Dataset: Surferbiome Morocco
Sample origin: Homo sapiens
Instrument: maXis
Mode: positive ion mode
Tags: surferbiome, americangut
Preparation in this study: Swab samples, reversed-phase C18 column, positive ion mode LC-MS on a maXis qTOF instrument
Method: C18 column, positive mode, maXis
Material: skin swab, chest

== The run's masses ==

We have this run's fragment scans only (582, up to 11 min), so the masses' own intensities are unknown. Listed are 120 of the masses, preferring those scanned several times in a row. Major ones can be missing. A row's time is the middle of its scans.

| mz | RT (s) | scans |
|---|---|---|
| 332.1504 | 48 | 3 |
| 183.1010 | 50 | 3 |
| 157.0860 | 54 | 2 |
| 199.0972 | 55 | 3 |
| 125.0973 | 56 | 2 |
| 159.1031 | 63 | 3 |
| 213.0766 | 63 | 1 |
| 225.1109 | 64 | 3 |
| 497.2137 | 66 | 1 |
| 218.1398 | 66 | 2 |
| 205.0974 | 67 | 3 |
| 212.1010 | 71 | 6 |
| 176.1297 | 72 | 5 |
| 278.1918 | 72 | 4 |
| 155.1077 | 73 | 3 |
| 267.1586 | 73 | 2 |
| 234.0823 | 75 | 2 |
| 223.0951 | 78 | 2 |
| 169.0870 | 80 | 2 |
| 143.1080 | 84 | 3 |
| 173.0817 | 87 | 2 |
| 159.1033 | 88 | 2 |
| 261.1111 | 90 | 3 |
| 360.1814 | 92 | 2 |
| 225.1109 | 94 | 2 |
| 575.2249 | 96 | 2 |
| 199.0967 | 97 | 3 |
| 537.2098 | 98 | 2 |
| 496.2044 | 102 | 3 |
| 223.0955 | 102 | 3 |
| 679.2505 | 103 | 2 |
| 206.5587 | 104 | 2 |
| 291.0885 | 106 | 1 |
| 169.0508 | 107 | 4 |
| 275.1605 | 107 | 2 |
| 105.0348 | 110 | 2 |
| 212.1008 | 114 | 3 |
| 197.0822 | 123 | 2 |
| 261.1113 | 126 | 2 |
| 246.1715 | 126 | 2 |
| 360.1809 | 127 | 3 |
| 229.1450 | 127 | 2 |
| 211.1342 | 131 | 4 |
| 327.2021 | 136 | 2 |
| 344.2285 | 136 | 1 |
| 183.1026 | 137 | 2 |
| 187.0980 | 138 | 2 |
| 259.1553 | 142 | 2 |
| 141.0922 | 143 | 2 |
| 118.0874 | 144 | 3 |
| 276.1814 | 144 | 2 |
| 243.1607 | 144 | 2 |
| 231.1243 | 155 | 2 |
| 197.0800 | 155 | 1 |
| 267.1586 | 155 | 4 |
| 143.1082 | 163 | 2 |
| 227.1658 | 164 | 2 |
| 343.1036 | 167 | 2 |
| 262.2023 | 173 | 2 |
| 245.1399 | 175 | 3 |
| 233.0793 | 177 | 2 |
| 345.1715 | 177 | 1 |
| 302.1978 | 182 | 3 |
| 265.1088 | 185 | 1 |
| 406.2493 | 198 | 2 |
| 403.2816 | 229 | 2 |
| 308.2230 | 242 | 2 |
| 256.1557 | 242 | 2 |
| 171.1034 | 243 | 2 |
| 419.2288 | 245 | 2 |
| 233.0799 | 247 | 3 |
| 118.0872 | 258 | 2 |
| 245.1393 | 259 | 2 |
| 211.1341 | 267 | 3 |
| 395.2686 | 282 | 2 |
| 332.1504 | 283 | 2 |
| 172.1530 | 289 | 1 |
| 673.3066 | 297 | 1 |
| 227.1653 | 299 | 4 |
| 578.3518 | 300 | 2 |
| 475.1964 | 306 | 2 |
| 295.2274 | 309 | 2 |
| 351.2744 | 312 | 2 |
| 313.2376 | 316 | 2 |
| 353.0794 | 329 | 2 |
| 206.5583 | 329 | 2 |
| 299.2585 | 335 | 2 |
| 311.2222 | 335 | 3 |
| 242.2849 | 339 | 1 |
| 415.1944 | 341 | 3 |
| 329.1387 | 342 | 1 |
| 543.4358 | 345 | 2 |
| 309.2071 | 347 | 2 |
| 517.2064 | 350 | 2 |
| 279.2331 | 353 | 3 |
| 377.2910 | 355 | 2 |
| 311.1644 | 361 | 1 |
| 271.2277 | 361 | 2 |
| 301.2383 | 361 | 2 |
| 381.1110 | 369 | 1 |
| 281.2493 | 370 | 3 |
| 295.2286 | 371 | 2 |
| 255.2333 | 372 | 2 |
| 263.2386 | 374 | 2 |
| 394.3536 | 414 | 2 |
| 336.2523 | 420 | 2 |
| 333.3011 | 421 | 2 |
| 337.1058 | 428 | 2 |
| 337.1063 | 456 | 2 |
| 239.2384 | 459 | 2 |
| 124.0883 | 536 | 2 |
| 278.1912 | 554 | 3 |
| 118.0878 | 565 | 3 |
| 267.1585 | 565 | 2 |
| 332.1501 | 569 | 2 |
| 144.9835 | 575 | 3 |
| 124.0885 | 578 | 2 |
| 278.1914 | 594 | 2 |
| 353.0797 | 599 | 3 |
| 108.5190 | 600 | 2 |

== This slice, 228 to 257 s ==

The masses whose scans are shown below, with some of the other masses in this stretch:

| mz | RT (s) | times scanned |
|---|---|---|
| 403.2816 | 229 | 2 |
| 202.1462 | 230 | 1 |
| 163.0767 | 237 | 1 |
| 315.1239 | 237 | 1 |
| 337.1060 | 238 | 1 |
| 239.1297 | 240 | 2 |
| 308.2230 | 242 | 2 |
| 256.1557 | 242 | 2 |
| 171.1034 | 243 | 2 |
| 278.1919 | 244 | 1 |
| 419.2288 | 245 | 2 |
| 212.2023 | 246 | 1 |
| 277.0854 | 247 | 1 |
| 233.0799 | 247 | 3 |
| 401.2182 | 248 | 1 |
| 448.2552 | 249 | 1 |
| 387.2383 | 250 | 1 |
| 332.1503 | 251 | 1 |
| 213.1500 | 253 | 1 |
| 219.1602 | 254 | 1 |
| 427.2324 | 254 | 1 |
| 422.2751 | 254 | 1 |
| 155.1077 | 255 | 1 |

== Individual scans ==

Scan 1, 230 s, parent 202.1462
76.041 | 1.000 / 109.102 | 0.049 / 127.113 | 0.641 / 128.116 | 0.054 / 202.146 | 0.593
Best structure, with high confidence: Capryloylglycine, CCCCCCCC(=O)NCC(=O)O (C10H19NO3, [M+H]+). (p = 1.00). Class: Carboxylic acids and derivatives.
Fragment ions:
76.041 = C2H6NO2+ (C8H14O lost)
109.102 = C8H13+ (C2H7NO3 lost)
127.113 = C8H15O+ from *C(=O)CCCCCCC
202.146 = C10H20NO3+ precursor
Candidates for C10H19NO3 [M+H]+, with the chance of each:
Capryloylglycine, CCCCCCCC(=O)NCC(=O)O: 1.00
something else: 0.00

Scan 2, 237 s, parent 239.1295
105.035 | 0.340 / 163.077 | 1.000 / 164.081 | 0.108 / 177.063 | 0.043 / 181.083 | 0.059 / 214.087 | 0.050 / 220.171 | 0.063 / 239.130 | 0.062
Ion C13H19O4+, likely [M+H]+ of C13H18O4; structure open. (p = 0.93). Class: Benzene and substituted derivatives. A better scan would help confirm this.
Fragment ions:
105.035 = C7H5O+ (C6H14O3 lost)
163.077 = C10H11O2+ (C3H8O2 lost)
239.130 = C13H19O4+ precursor
Candidates for C13H18O4 [M+H]+, with the chance of each:
1-(2-hydroxypropoxy)propan-2-yl benzoate, CC(O)COCC(C)OC(=O)c1ccccc1: 0.17
1-(1-hydroxypropan-2-yloxy)propan-2-yl benzoate, CC(CO)OCC(C)OC(=O)c1ccccc1: 0.08
2-(2-hydroxypropoxy)propyl benzoate, CC(O)COC(C)COC(=O)c1ccccc1: 0.08
3-(3-hydroxypropoxy)propyl benzoate, O=C(OCCCOCCCO)c1ccccc1: 0.05
2-(1-hydroxypropan-2-yloxy)propyl benzoate, CC(CO)OC(C)COC(=O)c1ccccc1: 0.04
something else: 0.58

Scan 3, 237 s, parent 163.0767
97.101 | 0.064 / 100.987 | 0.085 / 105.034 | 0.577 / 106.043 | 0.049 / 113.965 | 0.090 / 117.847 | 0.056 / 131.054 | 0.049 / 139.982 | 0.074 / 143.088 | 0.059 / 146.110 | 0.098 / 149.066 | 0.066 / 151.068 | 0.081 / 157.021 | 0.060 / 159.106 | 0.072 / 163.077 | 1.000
Tentative composition C10H11O2+.

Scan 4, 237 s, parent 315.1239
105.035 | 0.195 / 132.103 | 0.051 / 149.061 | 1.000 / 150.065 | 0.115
[M+H]+ of C18H18O5; a weak lead is Diethylene glycol dibenzoate, O=C(OCCOCCOC(=O)c1ccccc1)c1ccccc1 or something close to it. A better scan would help confirm this. (p = 0.52).
Fragment ions:
105.035 = C7H5O+
149.061 = C9H9O2+ (C9H10O3 lost)
Candidates for C18H18O5 [M+H]+, with the chance of each:
Diethylene glycol dibenzoate, O=C(OCCOCCOC(=O)c1ccccc1)c1ccccc1: 0.31
something else: 0.69

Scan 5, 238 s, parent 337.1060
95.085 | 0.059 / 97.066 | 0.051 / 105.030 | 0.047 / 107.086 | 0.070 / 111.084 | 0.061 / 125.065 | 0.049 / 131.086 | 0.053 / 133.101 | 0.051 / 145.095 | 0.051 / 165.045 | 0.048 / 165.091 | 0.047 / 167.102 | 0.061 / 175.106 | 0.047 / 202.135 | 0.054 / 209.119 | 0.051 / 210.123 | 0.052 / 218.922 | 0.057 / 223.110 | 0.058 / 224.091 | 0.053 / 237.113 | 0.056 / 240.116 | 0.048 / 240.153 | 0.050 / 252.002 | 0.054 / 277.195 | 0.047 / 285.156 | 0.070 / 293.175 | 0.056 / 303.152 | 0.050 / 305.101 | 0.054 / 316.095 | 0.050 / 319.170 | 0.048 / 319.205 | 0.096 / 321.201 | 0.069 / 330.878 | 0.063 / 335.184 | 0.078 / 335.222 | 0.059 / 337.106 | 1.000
The ion is C18H18NaO5+. This ion alone may not settle the call.

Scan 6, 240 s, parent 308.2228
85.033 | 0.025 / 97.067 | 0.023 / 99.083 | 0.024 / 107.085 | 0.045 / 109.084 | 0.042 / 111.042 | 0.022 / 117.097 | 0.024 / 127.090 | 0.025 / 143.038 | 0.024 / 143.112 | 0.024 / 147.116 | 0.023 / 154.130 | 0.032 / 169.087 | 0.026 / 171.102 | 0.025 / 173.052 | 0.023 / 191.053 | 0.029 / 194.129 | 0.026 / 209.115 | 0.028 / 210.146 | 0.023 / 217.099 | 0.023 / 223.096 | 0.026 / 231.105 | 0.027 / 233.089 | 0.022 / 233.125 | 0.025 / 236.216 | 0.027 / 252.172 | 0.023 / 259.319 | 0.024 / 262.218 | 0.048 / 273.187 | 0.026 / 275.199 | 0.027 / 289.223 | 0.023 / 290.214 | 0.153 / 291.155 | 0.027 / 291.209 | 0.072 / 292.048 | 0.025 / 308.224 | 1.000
The ion is C18H30NO3+. A better scan would help confirm this.

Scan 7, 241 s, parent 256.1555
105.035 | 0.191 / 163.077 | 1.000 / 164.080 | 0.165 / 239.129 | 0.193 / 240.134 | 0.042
Ion C13H22NO4+, likely [M+NH4]+ of C13H18O4; structure open. (p = 0.95).
Fragment ions:
105.035 = C7H5O+
163.077 = C10H11O2+
239.129 = C13H19O4+ (NH3 lost)
Candidates for C13H18O4 [M+NH4]+, with the chance of each:
1-(2-hydroxypropoxy)propan-2-yl benzoate, CC(O)COCC(C)OC(=O)c1ccccc1: 0.28
1-(1-hydroxypropan-2-yloxy)propan-2-yl benzoate, CC(CO)OCC(C)OC(=O)c1ccccc1: 0.09
2-(2-hydroxypropoxy)propyl benzoate, CC(O)COC(C)COC(=O)c1ccccc1: 0.07
2-(1-hydroxypropan-2-yloxy)propyl benzoate, CC(CO)OC(C)COC(=O)c1ccccc1: 0.03
something else: 0.53

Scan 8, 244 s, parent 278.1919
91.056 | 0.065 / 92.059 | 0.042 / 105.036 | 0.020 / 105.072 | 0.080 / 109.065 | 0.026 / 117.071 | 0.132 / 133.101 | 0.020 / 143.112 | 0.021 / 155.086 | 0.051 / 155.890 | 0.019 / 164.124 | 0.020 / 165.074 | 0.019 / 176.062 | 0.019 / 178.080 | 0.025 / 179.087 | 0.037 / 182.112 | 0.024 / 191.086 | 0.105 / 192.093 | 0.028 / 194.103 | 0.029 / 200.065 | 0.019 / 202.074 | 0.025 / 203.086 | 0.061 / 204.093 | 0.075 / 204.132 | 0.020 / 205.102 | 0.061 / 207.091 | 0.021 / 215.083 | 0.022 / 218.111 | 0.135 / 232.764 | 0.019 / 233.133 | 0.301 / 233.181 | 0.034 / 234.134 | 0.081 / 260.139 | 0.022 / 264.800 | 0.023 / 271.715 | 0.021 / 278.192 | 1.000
The ion is C20H24N+. (p = 1.00). Class: Dibenzocycloheptenes.
Fragment ions:
91.056 = C7H7+ (C13H17N lost)
105.072 = C8H9+ (C12H15N lost)
117.071 = C9H9+ (C11H15N lost)
133.101 = C10H13+ (C10H11N lost)
155.086 = C12H11+ (C8H13N lost)
179.087 = C14H11+ (C6H13N lost)
191.086 = C15H11+ (C5H13N lost)
205.102 = C16H13+ (C4H11N lost)
233.133 = C18H17+ (C2H7N lost)
278.192 = C20H24N+ precursor

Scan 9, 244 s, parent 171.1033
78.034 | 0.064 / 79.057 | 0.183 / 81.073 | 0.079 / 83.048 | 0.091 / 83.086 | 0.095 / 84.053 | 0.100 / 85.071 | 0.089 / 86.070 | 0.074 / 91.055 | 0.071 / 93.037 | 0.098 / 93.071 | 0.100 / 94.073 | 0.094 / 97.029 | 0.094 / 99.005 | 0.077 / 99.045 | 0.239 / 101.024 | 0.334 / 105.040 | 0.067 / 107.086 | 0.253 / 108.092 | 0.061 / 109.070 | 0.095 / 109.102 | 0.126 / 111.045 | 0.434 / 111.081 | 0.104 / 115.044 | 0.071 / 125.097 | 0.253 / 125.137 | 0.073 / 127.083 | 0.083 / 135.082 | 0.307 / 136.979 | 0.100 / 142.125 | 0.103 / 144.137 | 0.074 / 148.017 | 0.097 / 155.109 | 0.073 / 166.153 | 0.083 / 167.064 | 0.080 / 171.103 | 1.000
Ion C9H15O3+, likely [M+H]+ of C9H14O3; structure open. (p = 0.72).
Fragment ions:
79.057 = C6H7+ (C3H8O3 lost)
83.048 = C5H7O+ (C4H8O2 lost)
83.086 = C6H11+ (C3H4O3 lost)
91.055 = C7H7+
93.071 = C7H9+ (C2H6O3 lost)
97.029 = C5H5O2+ (C4H10O lost)
99.045 = C5H7O2+ (C4H8O lost)
101.024 = C4H5O3+ (C5H10 lost)
107.086 = C8H11+ (CH2O2 + H2O lost)
109.102 = C8H13+ (CH2O3 lost)
111.045 = C6H7O2+ (C3H8O lost)
111.081 = C7H11O+ (C2H4O2 lost)
125.097 = C8H13O+ (CH2O2 lost)
135.082 = C9H11O+ (2 H2O lost)
171.103 = C9H15O3+ precursor
Candidates for C9H14O3 [M+H]+, with the chance of each:
4-hydroxy-2-(2-methylpropyl)-2,3-dihydropyran-6-one, CC(C)CC1CC(O)=CC(=O)O1: 0.06
something else: 0.94

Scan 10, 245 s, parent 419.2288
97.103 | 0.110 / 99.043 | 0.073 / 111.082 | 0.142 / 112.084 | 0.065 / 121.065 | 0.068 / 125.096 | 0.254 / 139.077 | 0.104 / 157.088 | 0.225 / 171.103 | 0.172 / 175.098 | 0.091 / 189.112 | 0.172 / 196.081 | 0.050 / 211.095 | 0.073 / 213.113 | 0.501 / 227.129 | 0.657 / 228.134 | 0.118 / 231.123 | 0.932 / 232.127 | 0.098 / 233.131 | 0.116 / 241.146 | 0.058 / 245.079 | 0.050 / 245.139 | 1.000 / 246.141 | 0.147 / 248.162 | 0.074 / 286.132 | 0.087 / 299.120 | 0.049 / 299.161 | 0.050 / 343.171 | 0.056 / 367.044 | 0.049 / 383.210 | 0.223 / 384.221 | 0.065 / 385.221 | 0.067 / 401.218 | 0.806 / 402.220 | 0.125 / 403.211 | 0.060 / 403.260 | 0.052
Tentative composition C20H35O9+.
Fragment ions:
97.103 = C7H13+
111.082 = C7H11O+
121.065 = C8H9O+
125.096 = C8H13O+
139.077 = C8H11O2+
157.088 = C8H13O3+
171.103 = C9H15O3+
175.098 = C8H15O4+
189.112 = C9H17O4+
213.113 = C11H17O4+
227.129 = C12H19O4+ (C8H16O5 lost)
231.123 = C11H19O5+ (C9H16O4 lost)
241.146 = C13H21O4+ (C7H14O5 lost)
245.139 = C12H21O5+ (C8H14O4 lost)
383.210 = C20H31O7+ (2 H2O lost)
401.218 = C20H33O8+ (H2O lost)

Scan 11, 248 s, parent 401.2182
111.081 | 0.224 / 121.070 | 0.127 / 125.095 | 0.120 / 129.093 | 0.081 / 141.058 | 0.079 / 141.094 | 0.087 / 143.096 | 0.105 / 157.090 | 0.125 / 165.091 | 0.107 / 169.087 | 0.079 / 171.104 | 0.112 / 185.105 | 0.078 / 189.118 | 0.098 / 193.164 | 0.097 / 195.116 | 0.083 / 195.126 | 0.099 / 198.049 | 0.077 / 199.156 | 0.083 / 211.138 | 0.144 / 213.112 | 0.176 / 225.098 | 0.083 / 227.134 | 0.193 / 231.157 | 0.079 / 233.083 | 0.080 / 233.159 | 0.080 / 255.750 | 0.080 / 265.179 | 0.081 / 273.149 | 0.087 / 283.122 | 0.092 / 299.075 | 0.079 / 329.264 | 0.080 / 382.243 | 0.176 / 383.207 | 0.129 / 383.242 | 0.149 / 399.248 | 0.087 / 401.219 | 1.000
Tentative composition C20H33O8+. This ion alone may not settle the call.

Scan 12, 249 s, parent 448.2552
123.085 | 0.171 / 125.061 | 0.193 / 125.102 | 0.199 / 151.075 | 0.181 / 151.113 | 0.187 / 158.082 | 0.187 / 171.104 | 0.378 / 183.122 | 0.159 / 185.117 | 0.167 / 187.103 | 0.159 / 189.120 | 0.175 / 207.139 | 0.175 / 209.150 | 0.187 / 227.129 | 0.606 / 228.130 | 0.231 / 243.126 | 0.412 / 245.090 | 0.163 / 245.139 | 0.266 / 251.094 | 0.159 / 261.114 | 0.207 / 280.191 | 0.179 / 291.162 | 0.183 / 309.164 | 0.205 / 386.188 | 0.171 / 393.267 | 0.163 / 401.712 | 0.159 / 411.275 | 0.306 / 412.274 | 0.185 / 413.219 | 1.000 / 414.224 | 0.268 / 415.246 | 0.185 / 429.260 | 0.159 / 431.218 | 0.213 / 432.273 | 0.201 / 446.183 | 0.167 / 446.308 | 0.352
Tentative composition C21H38NO9+. This ion alone may not settle the call.

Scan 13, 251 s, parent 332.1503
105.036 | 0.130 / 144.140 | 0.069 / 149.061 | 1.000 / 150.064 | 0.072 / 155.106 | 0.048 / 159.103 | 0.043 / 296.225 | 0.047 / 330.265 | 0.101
Tentative composition C18H22NO5+. (p = 0.60).
Fragment ions:
105.036 = C7H5O+
149.061 = C9H9O2+ (C9H13NO3 lost)
155.106 = C9H15O2+ (C9H7NO3 lost)
159.103 = C8H15O3+ (C10H7NO2 lost)

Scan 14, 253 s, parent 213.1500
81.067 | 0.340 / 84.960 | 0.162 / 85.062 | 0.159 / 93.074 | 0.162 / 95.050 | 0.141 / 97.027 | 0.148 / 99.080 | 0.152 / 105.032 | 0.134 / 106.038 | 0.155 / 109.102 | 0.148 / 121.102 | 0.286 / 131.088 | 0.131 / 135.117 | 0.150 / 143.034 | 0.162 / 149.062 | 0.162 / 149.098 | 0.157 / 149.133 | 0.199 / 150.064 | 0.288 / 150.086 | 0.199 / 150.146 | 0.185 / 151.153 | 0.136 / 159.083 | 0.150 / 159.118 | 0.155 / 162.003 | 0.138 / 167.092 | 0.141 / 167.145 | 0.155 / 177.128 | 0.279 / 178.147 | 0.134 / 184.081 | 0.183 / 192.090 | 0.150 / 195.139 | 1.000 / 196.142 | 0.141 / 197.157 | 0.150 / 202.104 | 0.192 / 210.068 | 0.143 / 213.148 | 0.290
The ion is C12H21O3+.

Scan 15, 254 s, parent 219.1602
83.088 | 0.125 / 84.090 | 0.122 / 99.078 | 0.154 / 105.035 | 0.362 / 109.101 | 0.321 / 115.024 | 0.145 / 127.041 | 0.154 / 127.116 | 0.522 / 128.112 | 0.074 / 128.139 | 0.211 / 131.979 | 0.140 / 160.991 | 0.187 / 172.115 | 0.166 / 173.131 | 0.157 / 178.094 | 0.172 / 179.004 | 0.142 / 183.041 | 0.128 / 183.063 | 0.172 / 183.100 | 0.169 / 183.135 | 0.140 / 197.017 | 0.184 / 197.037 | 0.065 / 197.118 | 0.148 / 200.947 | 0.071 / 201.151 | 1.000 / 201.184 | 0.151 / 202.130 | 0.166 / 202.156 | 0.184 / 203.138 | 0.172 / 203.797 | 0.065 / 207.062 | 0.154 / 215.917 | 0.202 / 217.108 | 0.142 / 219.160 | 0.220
Tentatively the lipid MG 8:0 (C11H22O4, [M+H]+). Some main peaks are unassigned, so the spectrum may be mixed.

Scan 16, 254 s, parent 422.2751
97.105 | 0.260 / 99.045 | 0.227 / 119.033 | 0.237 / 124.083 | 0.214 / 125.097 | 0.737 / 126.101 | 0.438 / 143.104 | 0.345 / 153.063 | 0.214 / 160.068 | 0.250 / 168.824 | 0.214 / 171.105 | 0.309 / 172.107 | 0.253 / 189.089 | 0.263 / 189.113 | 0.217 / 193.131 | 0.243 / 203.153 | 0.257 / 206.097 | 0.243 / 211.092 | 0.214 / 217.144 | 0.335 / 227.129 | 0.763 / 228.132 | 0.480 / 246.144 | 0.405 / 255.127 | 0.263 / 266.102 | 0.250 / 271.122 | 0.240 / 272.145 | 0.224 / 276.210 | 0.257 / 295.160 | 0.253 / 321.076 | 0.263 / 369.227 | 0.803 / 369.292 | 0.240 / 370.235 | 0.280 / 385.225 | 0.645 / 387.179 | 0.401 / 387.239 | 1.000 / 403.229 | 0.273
Tentative composition C21H38F2NO5+. A better scan would help confirm this. (p = 0.76).
Fragment ions:
99.045 = C5H7O2+
119.033 = C5H5F2O+
125.097 = C8H13O+
171.105 = C9H15O3+
189.113 = C9H17O4+
217.144 = C11H21O4+
369.227 = C21H31F2O3+ (2 H2O + NH3 lost)
387.239 = C21H33F2O4+ (H2O + NH3 lost)

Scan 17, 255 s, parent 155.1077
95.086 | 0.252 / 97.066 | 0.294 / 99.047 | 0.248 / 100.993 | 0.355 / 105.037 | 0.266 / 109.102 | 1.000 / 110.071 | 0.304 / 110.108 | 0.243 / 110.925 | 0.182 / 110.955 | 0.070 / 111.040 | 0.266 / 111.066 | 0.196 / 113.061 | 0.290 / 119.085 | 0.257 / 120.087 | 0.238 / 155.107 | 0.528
Ion C9H15O2+, likely [M+H]+ of C9H14O2; structure open. (p = 0.87).
Fragment ions:
95.086 = C7H11+ (C2H4O2 lost)
97.066 = C6H9O+ (C3H6O lost)
99.047 = C5H7O2+ (C4H8 lost)
109.102 = C8H13+ (CH2O2 lost)
113.061 = C6H9O2+ (C3H6 lost)
119.085 = C9H11+ (2 H2O lost)
155.107 = C9H15O2+ precursor
Candidates for C9H14O2 [M+H]+, with the chance of each:
5-pentyl-3H-furan-2-one, CCCCCC1=CCC(=O)O1: 0.21
4-butyl-3-methyl-2H-furan-5-one, CCCCC1=C(C)COC1=O: 0.06
Boschnialactone, CC1CCC2CC(=O)OCC12: 0.04
something else: 0.69

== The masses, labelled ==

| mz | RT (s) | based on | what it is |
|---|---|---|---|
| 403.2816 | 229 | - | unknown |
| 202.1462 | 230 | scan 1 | Capryloylglycine, C10H19NO3 [M+H]+ |
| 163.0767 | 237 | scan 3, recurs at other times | tentatively C10H11O2+ (perhaps background, or a peak's tail) |
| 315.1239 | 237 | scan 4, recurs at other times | tentatively Diethylene glycol dibenzoate or an isomer, C18H18O5 [M+H]+, usually a lab contaminant (perhaps background, or a peak's tail) |
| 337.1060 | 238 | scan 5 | probably C18H18NaO5+ |
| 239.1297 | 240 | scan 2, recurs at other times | probably C13H18O4 [M+H]+ (perhaps background, or a peak's tail) |
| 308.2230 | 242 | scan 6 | probably C18H30NO3+ |
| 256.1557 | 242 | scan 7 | probably C13H18O4 [M+NH4]+ |
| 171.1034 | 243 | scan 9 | probably C9H14O3 [M+H]+ |
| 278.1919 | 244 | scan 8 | C20H24N+ |
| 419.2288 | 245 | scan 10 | tentatively C20H35O9+ |
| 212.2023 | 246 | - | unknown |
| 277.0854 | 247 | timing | probably [M+K]+ of the molecule that gives 256.1557 (C13H18O4) |
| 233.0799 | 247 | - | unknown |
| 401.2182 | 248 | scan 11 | tentatively C20H33O8+ |
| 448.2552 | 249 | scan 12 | tentatively C21H38NO9+ |
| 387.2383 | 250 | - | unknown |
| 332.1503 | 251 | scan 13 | tentatively C18H22NO5+ |
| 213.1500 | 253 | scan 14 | probably C12H21O3+ |
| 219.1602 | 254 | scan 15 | tentatively MG 8:0, C11H22O4 [M+H]+ (the spectrum may be mixed) |
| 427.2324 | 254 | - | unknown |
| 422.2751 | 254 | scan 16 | tentatively C21H38F2NO5+ |
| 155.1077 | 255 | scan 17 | probably C9H14O2 [M+H]+ |

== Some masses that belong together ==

- At 242 s, 2 masses probably come from one molecule, C13H18O4: 256.1557 [M+NH4]+ and 277.0854 [M+K]+.